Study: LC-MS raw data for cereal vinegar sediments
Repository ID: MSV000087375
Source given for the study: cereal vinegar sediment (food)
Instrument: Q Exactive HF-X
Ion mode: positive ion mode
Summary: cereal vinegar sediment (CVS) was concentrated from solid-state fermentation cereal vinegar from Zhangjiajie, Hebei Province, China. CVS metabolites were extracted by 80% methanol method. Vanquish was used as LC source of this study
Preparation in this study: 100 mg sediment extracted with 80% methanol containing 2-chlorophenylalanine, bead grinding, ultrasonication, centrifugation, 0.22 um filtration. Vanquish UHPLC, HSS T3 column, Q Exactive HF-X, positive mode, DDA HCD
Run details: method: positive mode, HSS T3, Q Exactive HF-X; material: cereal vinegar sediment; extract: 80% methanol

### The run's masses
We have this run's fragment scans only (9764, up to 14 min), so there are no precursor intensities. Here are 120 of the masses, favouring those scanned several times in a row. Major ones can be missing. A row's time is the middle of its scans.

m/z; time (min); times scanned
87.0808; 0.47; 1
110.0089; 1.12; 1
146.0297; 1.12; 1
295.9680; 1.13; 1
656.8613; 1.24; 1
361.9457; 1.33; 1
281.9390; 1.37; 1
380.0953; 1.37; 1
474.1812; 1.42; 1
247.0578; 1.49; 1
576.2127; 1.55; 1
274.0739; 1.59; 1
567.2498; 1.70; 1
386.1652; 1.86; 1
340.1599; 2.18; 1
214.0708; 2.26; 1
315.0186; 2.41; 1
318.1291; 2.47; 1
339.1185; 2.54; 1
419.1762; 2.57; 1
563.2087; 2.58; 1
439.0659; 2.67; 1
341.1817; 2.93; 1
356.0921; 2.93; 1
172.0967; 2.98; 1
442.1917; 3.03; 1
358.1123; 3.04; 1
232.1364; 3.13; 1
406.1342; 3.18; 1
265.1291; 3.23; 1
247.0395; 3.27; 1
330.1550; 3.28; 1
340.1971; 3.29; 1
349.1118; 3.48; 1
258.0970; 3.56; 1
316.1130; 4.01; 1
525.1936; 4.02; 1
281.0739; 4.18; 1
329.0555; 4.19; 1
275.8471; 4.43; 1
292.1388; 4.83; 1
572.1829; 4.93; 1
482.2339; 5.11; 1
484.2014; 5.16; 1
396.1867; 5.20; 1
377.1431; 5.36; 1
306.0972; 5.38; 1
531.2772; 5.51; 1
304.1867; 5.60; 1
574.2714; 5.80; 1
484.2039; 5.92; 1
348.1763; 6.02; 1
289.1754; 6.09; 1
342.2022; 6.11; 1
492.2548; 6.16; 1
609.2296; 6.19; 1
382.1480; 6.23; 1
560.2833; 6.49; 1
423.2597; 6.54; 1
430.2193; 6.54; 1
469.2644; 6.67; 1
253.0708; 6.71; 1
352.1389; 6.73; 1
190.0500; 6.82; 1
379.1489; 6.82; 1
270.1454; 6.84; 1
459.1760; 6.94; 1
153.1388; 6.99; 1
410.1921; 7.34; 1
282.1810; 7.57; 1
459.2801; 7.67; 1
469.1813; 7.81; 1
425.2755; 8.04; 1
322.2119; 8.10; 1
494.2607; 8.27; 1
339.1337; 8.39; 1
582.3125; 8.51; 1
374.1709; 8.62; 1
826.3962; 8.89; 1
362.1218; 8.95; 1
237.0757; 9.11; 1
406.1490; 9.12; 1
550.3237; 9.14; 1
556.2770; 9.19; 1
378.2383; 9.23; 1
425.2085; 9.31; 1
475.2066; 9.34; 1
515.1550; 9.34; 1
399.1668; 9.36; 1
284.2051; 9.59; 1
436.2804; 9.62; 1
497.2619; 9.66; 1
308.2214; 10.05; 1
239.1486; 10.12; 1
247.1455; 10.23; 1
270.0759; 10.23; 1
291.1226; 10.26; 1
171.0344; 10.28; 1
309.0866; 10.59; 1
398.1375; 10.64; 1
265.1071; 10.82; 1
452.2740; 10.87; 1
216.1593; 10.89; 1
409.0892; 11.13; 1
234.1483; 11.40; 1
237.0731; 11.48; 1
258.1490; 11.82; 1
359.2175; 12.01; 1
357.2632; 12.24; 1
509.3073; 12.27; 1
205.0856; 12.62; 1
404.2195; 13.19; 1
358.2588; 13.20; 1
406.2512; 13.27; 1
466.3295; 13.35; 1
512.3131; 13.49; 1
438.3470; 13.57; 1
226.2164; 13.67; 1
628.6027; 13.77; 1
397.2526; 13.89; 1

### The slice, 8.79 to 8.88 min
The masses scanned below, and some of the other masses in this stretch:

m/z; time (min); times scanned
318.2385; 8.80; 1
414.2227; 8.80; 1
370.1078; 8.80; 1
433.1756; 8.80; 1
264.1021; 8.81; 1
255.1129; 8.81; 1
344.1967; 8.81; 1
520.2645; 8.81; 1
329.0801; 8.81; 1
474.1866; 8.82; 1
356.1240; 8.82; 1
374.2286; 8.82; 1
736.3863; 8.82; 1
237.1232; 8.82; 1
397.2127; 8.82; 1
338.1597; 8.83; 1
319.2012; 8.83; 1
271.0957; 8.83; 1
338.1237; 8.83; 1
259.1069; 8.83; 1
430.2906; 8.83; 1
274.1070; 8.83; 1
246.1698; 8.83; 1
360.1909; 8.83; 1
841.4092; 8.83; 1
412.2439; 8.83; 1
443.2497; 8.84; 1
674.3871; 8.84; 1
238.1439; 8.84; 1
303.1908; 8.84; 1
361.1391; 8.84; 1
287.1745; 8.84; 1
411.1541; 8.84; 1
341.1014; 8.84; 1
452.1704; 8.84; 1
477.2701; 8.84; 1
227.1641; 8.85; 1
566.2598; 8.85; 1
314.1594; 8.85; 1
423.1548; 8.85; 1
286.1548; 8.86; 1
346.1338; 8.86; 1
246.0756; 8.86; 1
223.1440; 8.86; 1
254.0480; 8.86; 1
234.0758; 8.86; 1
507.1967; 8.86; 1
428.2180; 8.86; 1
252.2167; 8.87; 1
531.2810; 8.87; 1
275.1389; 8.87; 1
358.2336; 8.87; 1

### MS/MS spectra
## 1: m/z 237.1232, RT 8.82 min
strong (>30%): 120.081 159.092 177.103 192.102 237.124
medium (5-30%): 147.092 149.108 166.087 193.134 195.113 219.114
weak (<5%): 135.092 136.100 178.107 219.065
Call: Ion formula C12H17N2O3+; adduct and structure open. Estimated probability 1.00.
Assigned peaks:
  120.081: C8H10N+ loss of C4H7NO3
  147.092: C9H11N2+ loss of C3H6O3
  149.108: C9H13N2+ loss of C3H4O3
  159.092: C10H11N2+ loss of C2H6O3
  166.087: C9H12NO2+ loss of C3H5NO
  177.103: C10H13N2O+ loss of C2H4O2
  192.102: C11H14NO2+ loss of CH3NO
  193.134: C11H17N2O+ loss of CO2
  195.113: C10H15N2O2+ loss of C2H2O
  219.114: C12H15N2O2+ loss of H2O
  237.124: C12H17N2O3+ (precursor)

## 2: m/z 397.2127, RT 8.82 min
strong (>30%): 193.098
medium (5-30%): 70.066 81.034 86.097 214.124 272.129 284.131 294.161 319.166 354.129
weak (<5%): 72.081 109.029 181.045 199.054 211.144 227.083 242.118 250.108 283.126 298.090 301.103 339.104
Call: Fragments with one fitting formula: 86.097 C5H12N+, 81.034 C5H5O+, 70.066 C4H8N+. Formula candidates: C23H29N2O4+, score 0.19.

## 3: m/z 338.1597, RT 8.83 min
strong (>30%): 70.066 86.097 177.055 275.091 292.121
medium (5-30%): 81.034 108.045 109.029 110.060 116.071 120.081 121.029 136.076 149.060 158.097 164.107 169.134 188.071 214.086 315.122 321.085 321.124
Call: Mass differences fit C6H12O6 to 158.097. Fragments with one fitting formula: 169.134 C9H17N2O+, 164.107 C10H14NO+, 158.097 C11H12N+, 136.076 C8H10NO+, 120.081 C8H10N+, 116.071 C5H10NO2+, 110.060 C6H8NO+, 109.029 C6H5O2+, 108.045 C6H6NO+, 86.097 C5H12N+, 81.034 C5H5O+, 70.066 C4H8N+.

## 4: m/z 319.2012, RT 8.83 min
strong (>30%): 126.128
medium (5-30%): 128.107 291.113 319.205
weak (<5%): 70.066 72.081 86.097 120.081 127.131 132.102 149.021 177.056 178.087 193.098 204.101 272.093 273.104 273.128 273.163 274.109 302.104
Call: C18H27N2O3+; most likely C18H26N2O3 as [M+H]+. No structure assigned. Estimated probability 0.92.
Assigned peaks:
  70.066: C4H8N+
  86.097: C5H12N+
  126.128: C8H16N+ loss of C10H11NO3
  128.107: C7H14NO+ loss of C11H13NO2
  319.205: C18H27N2O3+ (precursor)

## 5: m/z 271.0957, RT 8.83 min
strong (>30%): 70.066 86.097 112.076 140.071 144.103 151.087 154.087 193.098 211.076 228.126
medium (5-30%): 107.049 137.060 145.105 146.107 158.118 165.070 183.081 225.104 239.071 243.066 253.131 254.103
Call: Mass differences fit C2H4 to 243.066, CH4O to 239.071, C2H4O2 to 211.076. Fragments with one fitting formula: 154.087 C8H12NO2+, 151.087 C8H11N2O+, 144.103 C7H14NO2+, 140.071 C7H10NO2+, 112.076 C6H10NO+, 107.049 C7H7O+, 86.097 C5H12N+, 70.066 C4H8N+. Formula candidates: C11H16ClN4O2+, score 0.10.

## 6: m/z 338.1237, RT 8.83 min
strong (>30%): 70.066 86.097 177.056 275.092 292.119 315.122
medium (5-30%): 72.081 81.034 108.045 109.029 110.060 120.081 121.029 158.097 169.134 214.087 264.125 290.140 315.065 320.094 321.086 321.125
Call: Best ion formula, uncertain: C16H20NO7+. Estimated probability 0.84.
Assigned peaks:
  70.066: C4H8N+
  72.081: C4H10N+
  81.034: C5H5O+
  86.097: C5H12N+
  108.045: C6H6NO+
  109.029: C6H5O2+
  110.060: C6H8NO+
  120.081: C8H10N+
  121.029: C7H5O2+
  158.097: C11H12N+ loss of C5H8O7
  177.056: C10H9O3+ loss of C6H11NO4
  214.087: C13H12NO2+ loss of C3H8O5
  264.125: C14H18NO4+ loss of C2H2O3
  275.092: C15H15O5+ loss of CH5NO2
  292.119: C15H18NO5+ loss of CH2O2

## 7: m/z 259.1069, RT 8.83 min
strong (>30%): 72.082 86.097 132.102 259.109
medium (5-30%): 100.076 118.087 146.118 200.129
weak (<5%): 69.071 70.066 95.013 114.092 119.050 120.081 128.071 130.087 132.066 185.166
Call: Best ion formula, uncertain: C14H15N2O3+. May be an in-source fragment.

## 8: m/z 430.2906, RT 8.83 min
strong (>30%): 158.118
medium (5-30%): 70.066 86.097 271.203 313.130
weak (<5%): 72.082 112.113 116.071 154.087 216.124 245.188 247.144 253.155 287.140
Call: C21H40N3O6+; most likely C21H39N3O6 as [M+H]+. No structure assigned. Estimated probability 0.93. Class: Carboxylic acids and derivatives.
Assigned peaks:
  70.066: C4H8N+
  86.097: C5H12N+
  158.118: C8H16NO2+
  271.203: C14H27N2O3+ loss of C7H13NO3

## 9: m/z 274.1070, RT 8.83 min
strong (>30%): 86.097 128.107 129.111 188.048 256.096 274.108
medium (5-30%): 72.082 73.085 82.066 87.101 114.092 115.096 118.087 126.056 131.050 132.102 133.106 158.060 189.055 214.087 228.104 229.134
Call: Best ion formula, uncertain: C15H16NO4+.

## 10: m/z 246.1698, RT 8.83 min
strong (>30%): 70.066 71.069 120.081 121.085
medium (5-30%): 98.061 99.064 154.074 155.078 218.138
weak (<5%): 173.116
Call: Best ion formula, uncertain: C12H24NO4+. Estimated probability 0.66.
Assigned peaks:
  70.066: C4H8N+ loss of C8H16O4
  98.061: C5H8NO+ loss of C7H16O3
  120.081: C8H10N+

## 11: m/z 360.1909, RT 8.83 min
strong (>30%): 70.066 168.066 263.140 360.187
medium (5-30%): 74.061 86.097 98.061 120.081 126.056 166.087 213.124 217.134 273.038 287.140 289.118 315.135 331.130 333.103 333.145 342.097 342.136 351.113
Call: Mass differences fit C2H7N to 315.135. Fragments with one fitting formula: 168.066 C8H10NO3+, 126.056 C6H8NO2+, 120.081 C8H10N+, 98.061 C5H8NO+, 86.097 C5H12N+, 74.061 C3H8NO+, 70.066 C4H8N+. Formula candidates: C19H26N3O4+, score 0.14.

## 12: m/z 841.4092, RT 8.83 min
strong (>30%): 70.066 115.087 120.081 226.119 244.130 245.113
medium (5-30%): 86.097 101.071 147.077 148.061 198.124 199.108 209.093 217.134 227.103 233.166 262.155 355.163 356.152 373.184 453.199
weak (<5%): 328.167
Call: Fragments with one fitting formula: 147.077 C5H11N2O3+, 120.081 C8H10N+, 115.087 C5H11N2O+, 101.071 C4H9N2O+, 86.097 C5H12N+, 70.066 C4H8N+.

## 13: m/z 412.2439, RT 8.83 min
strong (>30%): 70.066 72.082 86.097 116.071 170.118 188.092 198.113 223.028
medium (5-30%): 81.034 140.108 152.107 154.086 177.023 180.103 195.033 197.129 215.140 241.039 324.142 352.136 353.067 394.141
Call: Best ion formula, uncertain: C20H34N3O6+. Estimated probability 0.84.
Assigned peaks:
  70.066: C4H8N+
  72.082: C4H10N+
  81.034: C5H5O+
  86.097: C5H12N+
  116.071: C5H10NO2+
  140.108: C8H14NO+
  152.107: C9H14NO+
  154.086: C8H12NO2+
  170.118: C9H16NO2+
  180.103: C10H14NO2+
  188.092: C8H14NO4+
  197.129: C10H17N2O2+
  198.113: C10H16NO3+
  215.140: C10H19N2O3+ loss of C10H15NO3

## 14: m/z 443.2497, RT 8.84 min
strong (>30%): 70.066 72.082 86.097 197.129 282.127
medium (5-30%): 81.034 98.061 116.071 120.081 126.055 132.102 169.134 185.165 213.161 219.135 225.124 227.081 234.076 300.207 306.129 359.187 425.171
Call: Best ion formula, uncertain: C20H35N4O7+. Estimated probability 0.56.
Assigned peaks:
  70.066: C4H8N+
  72.082: C4H10N+
  81.034: C5H5O+
  86.097: C5H12N+
  98.061: C5H8NO+
  116.071: C5H10NO2+
  120.081: C8H10N+
  126.055: C6H8NO2+
  132.102: C6H14NO2+
  169.134: C9H17N2O+
  185.165: C10H21N2O+
  197.129: C10H17N2O2+
  213.161: C11H21N2O2+
  219.135: C9H19N2O4+
  225.124: C11H17N2O3+
  234.076: C10H10N4O3+•
  282.127: C18H18O3+•

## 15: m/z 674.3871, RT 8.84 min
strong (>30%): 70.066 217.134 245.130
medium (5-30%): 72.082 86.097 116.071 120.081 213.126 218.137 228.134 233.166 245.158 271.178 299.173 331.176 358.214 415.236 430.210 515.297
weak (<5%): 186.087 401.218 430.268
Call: Tentatively CC(C)CC(NC(=O)C(N)Cc1ccccc1)C(=O)NC(CC(C)C)C(=O)NC(C)C(=O)N1CCCC1C(=O)NC(CC(N)=O)C(=O)O or a related isomer (C33H51N7O8, [M+H]+). Estimated probability 0.50.
Assigned peaks:
  70.066: C4H8N+
  72.082: C4H10N+
  86.097: C5H12N+
  116.071: C5H10NO2+
  120.081: C8H10N+
  217.134: C13H17N2O+
  228.134: C10H18N3O3+
  233.166: C14H21N2O+
  245.130: C14H17N2O2+
  271.178: C12H23N4O3+
  299.173: C13H23N4O4+
  331.176: C16H27O7+
  358.214: C20H28N3O3+
  401.218: C20H33O8+
  430.210: C21H28N5O5+
  430.268: C19H36N5O6+

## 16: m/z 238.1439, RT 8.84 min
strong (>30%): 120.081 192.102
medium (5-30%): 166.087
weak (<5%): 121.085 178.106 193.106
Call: C13H20NO3+; most likely C13H19NO3 as [M+H]+. No structure assigned. Estimated probability 0.99.
Assigned peaks:
  120.081: C8H10N+ loss of C5H10O3
  166.087: C9H12NO2+ loss of C4H8O
  192.102: C11H14NO2+ loss of C2H6O

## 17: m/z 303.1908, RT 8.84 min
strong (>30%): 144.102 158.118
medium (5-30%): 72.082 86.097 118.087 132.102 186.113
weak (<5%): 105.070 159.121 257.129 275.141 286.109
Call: C14H27N2O5+; most likely C14H26N2O5 as [M+H]+. No structure assigned. Estimated probability 0.98.
Assigned peaks:
  72.082: C4H10N+
  86.097: C5H12N+
  118.087: C5H12NO2+ loss of C9H15NO3
  132.102: C6H14NO2+ loss of C8H13NO3
  144.102: C7H14NO2+ loss of C7H13NO3
  158.118: C8H16NO2+ loss of C6H11NO3
  186.113: C9H16NO3+ loss of C5H11NO2

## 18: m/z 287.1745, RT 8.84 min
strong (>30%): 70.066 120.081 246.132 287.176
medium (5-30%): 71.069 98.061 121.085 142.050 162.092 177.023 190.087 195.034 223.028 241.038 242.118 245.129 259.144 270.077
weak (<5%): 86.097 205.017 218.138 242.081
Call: Mass differences fit C2H4 to 259.144, C3H6 to 245.129. Fragments with one fitting formula: 120.081 C8H10N+, 98.061 C5H8NO+, 70.066 C4H8N+.

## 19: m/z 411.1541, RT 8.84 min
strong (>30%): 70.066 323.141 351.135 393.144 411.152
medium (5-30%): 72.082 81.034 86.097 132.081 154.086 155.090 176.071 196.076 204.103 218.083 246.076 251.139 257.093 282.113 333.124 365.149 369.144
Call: Reads as metal adduct ion. Estimated probability 0.51.

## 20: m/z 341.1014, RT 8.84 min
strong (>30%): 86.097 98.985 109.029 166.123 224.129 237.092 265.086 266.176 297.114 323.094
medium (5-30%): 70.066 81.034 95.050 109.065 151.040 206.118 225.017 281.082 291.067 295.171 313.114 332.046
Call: Mass differences fit H2O to 323.094, CO2 to 297.114, C2H4O2 to 281.082. Fragments with one fitting formula: 166.123 C10H16NO+, 109.065 C7H9O+, 109.029 C6H5O2+, 95.050 C6H7O+, 86.097 C5H12N+, 81.034 C5H5O+, 70.066 C4H8N+.

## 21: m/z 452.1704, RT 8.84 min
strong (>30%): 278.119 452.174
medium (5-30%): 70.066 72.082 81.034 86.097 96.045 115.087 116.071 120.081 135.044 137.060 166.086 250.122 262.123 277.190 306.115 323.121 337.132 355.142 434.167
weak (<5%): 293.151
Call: Mass differences fit C6H10O4 to 306.115. Fragments with one fitting formula: 120.081 C8H10N+, 116.071 C5H10NO2+, 115.087 C5H11N2O+, 96.045 C5H6NO+, 86.097 C5H12N+, 81.034 C5H5O+, 70.066 C4H8N+.

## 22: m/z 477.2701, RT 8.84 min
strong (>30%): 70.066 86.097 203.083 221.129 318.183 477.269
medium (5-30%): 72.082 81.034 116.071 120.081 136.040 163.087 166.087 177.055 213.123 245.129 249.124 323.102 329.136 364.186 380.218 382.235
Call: Fragments with one fitting formula: 120.081 C8H10N+, 116.071 C5H10NO2+, 86.097 C5H12N+, 81.034 C5H5O+, 72.082 C4H10N+, 70.066 C4H8N+.

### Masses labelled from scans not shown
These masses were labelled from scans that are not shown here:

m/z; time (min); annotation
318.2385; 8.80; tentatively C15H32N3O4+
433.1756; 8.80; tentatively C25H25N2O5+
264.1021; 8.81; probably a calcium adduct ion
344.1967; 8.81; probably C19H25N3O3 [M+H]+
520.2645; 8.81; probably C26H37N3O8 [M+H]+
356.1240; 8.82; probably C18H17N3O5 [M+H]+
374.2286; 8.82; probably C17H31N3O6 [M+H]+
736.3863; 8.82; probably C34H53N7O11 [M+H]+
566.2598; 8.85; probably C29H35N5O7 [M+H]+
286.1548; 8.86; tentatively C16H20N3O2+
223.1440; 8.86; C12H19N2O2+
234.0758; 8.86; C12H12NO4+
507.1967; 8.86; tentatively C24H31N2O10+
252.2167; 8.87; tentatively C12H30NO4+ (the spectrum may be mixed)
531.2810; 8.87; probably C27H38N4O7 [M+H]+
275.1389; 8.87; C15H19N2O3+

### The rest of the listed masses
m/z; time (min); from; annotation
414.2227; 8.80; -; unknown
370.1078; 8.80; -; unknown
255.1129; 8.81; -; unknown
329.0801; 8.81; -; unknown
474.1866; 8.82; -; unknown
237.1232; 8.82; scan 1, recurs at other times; C12H17N2O3+ (perhaps background, or a peak's tail)
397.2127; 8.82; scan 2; unknown
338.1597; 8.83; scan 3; unknown
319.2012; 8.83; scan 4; probably C18H26N2O3 [M+H]+
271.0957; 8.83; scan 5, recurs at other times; unknown (perhaps background, or a peak's tail)
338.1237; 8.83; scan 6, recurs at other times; tentatively C16H20NO7+ (perhaps background, or a peak's tail)
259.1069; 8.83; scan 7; tentatively C14H15N2O3+
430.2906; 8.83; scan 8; probably C21H39N3O6 [M+H]+
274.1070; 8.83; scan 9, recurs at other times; tentatively C15H16NO4+ (perhaps background, or a peak's tail)
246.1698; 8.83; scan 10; tentatively C12H24NO4+
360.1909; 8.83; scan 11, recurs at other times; unknown (perhaps background, or a peak's tail)
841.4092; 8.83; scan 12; unknown
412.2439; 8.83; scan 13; tentatively C20H34N3O6+
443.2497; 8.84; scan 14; tentatively C20H35N4O7+
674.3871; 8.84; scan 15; tentatively CC(C)CC(NC(=O)C(N)Cc1ccccc1)C(=O)NC(CC(C)C)C(=O)NC(C)C(=O)N1CCCC1C(=O)NC(CC(N)=O)C(=O)O or an isomer, C33H51N7O8 [M+H]+
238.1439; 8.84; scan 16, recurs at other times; probably C13H19NO3 [M+H]+ (perhaps background, or a peak's tail)
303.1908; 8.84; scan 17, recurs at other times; probably C14H26N2O5 [M+H]+ (perhaps background, or a peak's tail)
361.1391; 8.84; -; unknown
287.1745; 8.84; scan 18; unknown
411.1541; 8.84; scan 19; probably a metal adduct ion
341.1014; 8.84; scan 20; unknown
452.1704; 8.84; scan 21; unknown
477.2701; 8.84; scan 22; unknown
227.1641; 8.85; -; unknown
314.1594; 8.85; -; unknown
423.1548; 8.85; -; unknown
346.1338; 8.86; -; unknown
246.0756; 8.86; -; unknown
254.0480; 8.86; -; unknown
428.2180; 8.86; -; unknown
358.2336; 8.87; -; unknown